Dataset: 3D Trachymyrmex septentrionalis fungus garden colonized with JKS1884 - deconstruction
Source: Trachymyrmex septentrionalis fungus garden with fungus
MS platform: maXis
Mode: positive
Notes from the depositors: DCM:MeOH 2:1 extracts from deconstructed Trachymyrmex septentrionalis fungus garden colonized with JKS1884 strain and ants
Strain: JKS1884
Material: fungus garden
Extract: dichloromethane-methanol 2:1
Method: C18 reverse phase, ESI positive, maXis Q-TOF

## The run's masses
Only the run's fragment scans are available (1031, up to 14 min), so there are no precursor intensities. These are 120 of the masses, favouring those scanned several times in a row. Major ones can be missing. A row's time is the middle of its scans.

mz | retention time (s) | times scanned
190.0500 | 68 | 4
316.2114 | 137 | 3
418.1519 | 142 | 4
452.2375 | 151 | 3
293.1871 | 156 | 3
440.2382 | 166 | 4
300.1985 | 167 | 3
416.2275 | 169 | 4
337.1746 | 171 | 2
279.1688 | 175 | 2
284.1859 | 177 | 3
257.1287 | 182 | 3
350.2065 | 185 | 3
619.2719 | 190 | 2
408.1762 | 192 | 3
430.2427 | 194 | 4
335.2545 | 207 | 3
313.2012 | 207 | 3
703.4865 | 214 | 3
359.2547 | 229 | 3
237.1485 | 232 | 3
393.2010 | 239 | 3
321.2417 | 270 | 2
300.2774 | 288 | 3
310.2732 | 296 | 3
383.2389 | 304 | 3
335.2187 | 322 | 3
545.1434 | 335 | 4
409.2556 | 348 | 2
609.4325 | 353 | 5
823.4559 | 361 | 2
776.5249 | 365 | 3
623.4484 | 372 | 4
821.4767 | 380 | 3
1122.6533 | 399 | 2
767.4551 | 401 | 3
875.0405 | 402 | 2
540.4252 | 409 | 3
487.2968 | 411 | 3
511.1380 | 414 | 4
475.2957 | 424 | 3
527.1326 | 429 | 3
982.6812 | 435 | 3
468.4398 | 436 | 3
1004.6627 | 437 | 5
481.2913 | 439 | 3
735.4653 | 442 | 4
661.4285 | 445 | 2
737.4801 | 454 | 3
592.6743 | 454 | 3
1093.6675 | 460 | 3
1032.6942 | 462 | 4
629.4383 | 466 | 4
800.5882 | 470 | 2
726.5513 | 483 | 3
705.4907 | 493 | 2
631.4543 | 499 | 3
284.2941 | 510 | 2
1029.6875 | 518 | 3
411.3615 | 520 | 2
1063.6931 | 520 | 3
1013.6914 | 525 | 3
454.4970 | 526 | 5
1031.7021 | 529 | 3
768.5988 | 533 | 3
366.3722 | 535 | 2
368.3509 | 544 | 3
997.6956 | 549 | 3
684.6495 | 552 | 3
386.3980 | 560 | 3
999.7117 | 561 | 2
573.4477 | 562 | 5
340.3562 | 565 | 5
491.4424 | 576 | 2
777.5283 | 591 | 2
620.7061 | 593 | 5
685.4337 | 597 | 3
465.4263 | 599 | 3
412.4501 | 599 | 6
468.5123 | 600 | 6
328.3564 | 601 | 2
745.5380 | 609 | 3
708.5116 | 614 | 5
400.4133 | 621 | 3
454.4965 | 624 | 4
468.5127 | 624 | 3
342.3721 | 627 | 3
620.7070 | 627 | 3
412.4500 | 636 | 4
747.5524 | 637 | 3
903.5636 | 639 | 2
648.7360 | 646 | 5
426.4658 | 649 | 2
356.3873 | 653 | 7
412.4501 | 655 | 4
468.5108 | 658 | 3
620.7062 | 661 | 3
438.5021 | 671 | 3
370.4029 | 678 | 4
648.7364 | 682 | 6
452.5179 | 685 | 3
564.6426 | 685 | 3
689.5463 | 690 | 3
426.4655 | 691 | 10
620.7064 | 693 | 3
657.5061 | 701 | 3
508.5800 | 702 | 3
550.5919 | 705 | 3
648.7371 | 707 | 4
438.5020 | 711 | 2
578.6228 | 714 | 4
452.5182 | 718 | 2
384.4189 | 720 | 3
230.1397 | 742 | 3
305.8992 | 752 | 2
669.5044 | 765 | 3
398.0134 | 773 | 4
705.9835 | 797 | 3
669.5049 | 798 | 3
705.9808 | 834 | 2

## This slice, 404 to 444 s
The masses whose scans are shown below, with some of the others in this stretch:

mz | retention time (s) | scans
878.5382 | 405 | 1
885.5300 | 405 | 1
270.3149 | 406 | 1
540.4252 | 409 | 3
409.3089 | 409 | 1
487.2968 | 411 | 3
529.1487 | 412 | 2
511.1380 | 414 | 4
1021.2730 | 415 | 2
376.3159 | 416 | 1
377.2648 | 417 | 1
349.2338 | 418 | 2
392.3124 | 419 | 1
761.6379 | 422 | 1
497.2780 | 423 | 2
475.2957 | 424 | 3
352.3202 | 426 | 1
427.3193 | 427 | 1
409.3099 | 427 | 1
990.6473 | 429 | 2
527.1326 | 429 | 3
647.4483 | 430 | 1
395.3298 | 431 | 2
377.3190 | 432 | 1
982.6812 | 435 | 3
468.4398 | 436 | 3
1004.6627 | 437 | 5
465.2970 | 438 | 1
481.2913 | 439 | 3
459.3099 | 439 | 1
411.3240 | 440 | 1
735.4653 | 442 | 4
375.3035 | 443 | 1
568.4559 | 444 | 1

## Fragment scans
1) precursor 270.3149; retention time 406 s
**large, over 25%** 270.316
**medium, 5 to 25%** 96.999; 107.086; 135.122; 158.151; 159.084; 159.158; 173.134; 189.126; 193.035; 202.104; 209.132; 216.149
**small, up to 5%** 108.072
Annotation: Ion formula probably C18H40N+.

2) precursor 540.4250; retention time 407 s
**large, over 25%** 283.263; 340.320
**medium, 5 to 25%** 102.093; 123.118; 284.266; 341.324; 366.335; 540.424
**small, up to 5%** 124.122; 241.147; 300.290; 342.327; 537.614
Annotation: Ion C31H58NO6+, likely [M+H]+ of C31H57NO6; structure open. Estimated probability 0.81. Likely class: Fatty Acyls.
Peak assignments: 540.424 = C31H58NO6+ (precursor); 366.335 = C23H44NO2+; 340.320 = C21H42NO2+; 283.263 = C18H35O2+
Possible structures for C31H57NO6 [M+H]+ (probability): CCCCCCCCCCCCCCCC(=O)OCCN1C(C)(C)CC(OC(=O)CCC(=O)O)CC1(C)C (in silico), p=0.23; something else, p=0.77

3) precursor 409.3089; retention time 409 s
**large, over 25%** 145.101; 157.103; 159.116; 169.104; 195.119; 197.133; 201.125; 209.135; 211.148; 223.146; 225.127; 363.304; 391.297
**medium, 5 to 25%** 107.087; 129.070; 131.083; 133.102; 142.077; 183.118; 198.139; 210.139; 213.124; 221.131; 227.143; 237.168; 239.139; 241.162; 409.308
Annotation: Ion formula probably C28H41O2+.

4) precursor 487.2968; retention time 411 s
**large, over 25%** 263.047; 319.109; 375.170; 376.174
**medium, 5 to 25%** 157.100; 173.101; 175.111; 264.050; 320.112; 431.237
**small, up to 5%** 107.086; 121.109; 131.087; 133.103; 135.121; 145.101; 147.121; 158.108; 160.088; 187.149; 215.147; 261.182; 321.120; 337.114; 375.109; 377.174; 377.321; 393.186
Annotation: Composition C29H44O4P+; not identified further. A better scan would help confirm this.

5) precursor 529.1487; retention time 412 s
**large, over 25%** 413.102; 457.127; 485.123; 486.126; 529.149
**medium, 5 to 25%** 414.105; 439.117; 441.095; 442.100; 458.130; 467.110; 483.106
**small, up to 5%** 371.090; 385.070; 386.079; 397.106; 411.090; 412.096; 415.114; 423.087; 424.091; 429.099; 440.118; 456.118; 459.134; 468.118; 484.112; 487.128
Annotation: Ion C30H25O9+, likely [M+H]+ of C30H24O9; structure open. A better scan would help confirm this. Estimated probability 0.85.
Peak assignments: 529.149 = C30H25O9+ (precursor); 485.123 = C28H21O8+; 483.106 = C28H19O8+; 457.127 = C27H21O7+; 441.095 = C26H17O7+; 439.117 = C27H19O6+; 423.087 = C26H15O6+; 413.102 = C25H17O6+; 397.106 = C25H17O5+
Possible structures (probability): Chrysoaphin-sl-1, CC1OC(C)C2OC3=CC(=O)c4c(O)c5c6c7c8c9c(c(O)c1c2c9c3c47)C(=O)CC8(O)OC6C(C)OC5C as [M+H]+, p=0.21; xanthoaphin, CC1OC(C)C2OC3(O)CC(=O)c4c(O)c5c6c7c8c9c(c(O)c1c2c9c3c47)C(=O)CC8(O)OC6C(C)OC5C as [M+H-H2O]+, p=0.10; something else, p=0.69

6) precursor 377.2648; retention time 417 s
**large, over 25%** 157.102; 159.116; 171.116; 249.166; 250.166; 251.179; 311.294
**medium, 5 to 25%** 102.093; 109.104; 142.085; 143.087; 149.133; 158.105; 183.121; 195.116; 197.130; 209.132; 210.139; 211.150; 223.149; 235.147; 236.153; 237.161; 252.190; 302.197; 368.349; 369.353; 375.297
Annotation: Composition C21H38NaO4+; not identified further. This ion alone may not settle the call. Some main peaks are unassigned, so the spectrum may be mixed.

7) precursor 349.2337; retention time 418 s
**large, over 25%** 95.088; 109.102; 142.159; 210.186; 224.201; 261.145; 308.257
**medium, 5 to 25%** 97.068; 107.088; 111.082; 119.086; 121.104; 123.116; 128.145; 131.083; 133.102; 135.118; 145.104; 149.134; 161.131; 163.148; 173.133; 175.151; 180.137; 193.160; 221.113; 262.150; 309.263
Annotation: Ion formula probably C19H34NaO4+. A better scan would help confirm this. Some main peaks are unassigned, so the spectrum may be mixed.

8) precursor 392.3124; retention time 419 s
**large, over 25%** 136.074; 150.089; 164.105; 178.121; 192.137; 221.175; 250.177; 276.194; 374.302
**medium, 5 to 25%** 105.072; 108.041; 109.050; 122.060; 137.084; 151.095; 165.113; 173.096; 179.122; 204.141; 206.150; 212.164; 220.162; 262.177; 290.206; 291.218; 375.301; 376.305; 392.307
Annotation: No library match. Tentative formulas, best first: C19H42N3O5+ 0.37. Losses from the precursor: H2O to 374.302.

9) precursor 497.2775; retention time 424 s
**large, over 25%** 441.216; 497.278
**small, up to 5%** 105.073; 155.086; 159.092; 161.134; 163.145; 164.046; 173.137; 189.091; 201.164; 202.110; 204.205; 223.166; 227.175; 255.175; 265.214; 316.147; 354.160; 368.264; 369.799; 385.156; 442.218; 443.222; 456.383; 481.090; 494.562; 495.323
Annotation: Ion C28H43NaO4P+, likely [M+Na]+ of C28H43O4P; structure open. Estimated probability 0.84. Likely class: Organic phosphoric acids and derivatives. This ion alone may not settle the call.
Peak assignments: 497.278 = C28H43NaO4P+ (precursor); 441.216 = C24H35NaO4P+; 385.156 = C20H27NaO4P+; 255.175 = C18H23O+; 201.164 = C15H21+; 155.086 = C12H11+

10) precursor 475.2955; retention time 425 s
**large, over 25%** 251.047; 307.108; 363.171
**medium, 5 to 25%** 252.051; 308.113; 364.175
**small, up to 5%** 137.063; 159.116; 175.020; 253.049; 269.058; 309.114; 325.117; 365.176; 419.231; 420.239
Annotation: Comes out with scan 9, and together they fit one molecule, C28H43O4P, as [M+Na]+ there and [M+H]+ here. That would make the ion C28H44O4P+.
Peak assignments: 363.171 = C20H28O4P+; 307.108 = C16H20O4P+; 251.047 = C12H12O4P+

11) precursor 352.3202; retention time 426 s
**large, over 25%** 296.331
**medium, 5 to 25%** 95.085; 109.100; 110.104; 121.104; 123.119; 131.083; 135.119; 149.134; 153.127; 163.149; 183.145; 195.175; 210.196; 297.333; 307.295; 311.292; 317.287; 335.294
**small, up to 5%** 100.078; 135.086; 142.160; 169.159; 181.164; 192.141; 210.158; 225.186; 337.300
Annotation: Composition C22H42NO2+; not identified further. Estimated probability 0.99.
Peak assignments: 335.294 = C22H39O2+; 296.331 = C20H42N+; 225.186 = C14H25O2+; 195.175 = C13H23O+; 163.149 = C12H19+; 153.127 = C10H17O+; 95.085 = C7H11+

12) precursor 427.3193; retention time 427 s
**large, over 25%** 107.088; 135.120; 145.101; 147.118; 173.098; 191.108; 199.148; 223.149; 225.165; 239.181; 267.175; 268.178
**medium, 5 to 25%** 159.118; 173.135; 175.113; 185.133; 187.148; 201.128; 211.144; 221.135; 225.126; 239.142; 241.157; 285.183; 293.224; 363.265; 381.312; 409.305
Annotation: Composition C28H43O3+; not identified further.

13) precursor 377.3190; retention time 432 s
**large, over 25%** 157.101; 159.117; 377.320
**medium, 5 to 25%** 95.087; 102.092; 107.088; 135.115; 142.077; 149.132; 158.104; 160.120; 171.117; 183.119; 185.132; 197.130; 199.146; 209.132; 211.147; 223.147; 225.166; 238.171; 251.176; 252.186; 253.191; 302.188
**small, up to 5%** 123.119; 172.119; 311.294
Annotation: Ion formula probably C28H41+. Estimated probability 0.75.
Peak assignments: 377.320 = C28H41+ (precursor); 223.147 = C17H19+; 211.147 = C16H19+; 209.132 = C16H17+; 185.132 = C14H17+; 171.117 = C13H15+; 159.117 = C12H15+; 157.101 = C12H13+; 149.132 = C11H17+

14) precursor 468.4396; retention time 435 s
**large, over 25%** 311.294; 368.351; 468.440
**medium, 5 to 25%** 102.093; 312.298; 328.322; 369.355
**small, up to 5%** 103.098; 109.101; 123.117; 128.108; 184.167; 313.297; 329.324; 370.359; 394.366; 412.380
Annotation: [M+H]+ of C29H57NO3; a weak lead is CCCCCCCCCCCCCCCCCC(=O)OCCN1C(C)(C)CC(O)CC1(C)C or something close to it. Estimated probability 0.63. Likely class: Fatty Acyls.
Peak assignments: 468.440 = C29H58NO3+ (precursor); 368.351 = C23H46NO2+; 328.322 = C20H42NO2+; 311.294 = C20H39O2+

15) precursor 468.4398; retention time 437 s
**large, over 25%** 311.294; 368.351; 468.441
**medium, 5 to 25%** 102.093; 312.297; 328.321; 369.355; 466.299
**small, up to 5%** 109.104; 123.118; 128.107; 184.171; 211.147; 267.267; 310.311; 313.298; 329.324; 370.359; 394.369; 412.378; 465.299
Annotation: [M+H]+ of C29H57NO3; a weak lead is CCCCCCCCCCCCCCCCCC(=O)OCCN1C(C)(C)CC(O)CC1(C)C or something close to it. Estimated probability 0.63. Likely class: Fatty Acyls.
Peak assignments: 468.441 = C29H58NO3+ (precursor); 368.351 = C23H46NO2+; 328.321 = C20H42NO2+; 311.294 = C20H39O2+

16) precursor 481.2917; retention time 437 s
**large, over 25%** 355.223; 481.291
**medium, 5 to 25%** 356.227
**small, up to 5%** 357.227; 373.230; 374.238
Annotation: Ion C28H42NaO5+, likely [M+Na]+ of C28H42O5; structure open. Estimated probability 0.79.
Peak assignments: 481.291 = C28H42NaO5+ (precursor); 355.223 = C21H32NaO3+

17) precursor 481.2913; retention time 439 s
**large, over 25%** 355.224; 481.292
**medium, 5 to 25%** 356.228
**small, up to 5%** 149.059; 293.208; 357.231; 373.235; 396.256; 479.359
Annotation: Ion C28H42NaO5+, likely [M+Na]+ of C28H42O5; structure open. Estimated probability 0.84. Likely class: Prenol lipids.
Peak assignments: 481.292 = C28H42NaO5+ (precursor); 355.224 = C21H32NaO3+

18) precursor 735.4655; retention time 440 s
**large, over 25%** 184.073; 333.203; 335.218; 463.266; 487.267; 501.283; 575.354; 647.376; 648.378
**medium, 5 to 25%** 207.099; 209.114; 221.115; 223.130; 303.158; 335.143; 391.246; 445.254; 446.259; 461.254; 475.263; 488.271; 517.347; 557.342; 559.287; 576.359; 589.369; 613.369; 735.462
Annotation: Ion formula probably C39H68NaO11+. Estimated probability 0.51.
Peak assignments: 735.462 = C39H68NaO11+ (precursor); 647.376 = C34H56NaO10+; 589.369 = C32H54NaO8+; 575.354 = C31H52NaO8+; 501.283 = C27H42NaO7+; 487.267 = C26H40NaO7+; 463.266 = C24H40NaO7+; 461.254 = C24H38NaO7+; 445.254 = C24H38NaO6+; 335.218 = C18H32NaO4+; 335.143 = C25H19O+; 333.203 = C18H30NaO4+; 303.158 = C16H24NaO4+; 223.130 = C11H20NaO3+; 221.115 = C11H18NaO3+; 207.099 = C10H16NaO3+

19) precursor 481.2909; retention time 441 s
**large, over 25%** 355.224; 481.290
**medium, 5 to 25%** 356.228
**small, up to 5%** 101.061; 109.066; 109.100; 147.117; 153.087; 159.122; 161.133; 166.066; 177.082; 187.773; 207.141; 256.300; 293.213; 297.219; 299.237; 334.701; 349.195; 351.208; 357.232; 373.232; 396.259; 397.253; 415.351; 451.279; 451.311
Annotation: Ion C28H42NaO5+, likely [M+Na]+ of C28H42O5; structure open. Estimated probability 0.78. Likely class: Prenol lipids. A better scan would help confirm this.
Peak assignments: 481.290 = C28H42NaO5+ (precursor); 355.224 = C21H32NaO3+
Possible structures for C28H42O5 [M+Na]+ (probability): Chaxine B, CC(C)C(C)C=CC(C)C1CCC2C(=CC(=O)OC3(C)CCC(O)CC3=O)C(=O)CCC21C, p=0.29; CC(C)C(C)C=CC(C)C1CCC2C(=CC(=O)OC3CCC(C)(O)C(=O)C3)C(=O)CCC21C, p=0.04; something else, p=0.67

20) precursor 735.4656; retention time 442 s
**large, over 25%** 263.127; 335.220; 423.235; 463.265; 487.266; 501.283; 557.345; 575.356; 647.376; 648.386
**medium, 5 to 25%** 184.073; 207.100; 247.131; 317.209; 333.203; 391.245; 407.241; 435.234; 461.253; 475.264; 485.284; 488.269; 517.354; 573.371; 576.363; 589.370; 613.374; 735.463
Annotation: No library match. Tentative formulas, best first: C39H68NaO11+ 0.17.

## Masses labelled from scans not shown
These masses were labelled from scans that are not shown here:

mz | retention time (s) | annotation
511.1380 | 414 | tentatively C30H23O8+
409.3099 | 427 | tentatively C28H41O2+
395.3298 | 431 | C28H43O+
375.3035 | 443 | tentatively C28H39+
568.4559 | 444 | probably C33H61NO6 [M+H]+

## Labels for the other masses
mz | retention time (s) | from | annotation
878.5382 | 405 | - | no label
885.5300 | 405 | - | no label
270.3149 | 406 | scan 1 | tentatively C18H40N+
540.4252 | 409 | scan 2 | probably C31H57NO6 [M+H]+
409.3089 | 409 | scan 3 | tentatively C28H41O2+
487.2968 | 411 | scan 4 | probably C29H44O4P+
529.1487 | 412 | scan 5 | probably C30H24O9 [M+H]+
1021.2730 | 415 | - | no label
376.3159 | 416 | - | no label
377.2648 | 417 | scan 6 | probably C21H38NaO4+ (the spectrum may be mixed)
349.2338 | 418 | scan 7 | tentatively C19H34NaO4+ (the spectrum may be mixed)
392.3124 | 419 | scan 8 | no label
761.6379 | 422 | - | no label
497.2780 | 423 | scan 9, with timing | probably [M+Na]+ of the molecule that gives 475.2957 (C28H43O4P)
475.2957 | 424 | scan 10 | probably C28H43O4P [M+H]+
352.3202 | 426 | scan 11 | C22H42NO2+
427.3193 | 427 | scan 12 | probably C28H43O3+
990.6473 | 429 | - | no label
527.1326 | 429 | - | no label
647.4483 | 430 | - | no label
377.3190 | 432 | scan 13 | tentatively C28H41+
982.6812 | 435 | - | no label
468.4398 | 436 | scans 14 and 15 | tentatively CCCCCCCCCCCCCCCCCC(=O)OCCN1C(C)(C)CC(O)CC1(C)C or an isomer, C29H57NO3 [M+H]+, usually a lab contaminant
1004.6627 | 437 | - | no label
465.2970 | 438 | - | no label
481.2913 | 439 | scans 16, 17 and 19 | probably C28H42O5 [M+Na]+
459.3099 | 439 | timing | probably [M+H]+ of the molecule that gives 481.2913 (C28H42O5)
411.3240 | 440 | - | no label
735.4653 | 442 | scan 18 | tentatively C39H68NaO11+

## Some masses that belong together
- At 424 s, 2 masses probably come from one molecule, C28H43O4P: 475.2957 [M+H]+ and 497.2780 [M+Na]+.
- At 439 s, 2 masses probably come from one molecule, C28H42O5: 481.2913 [M+Na]+ and 459.3099 [M+H]+.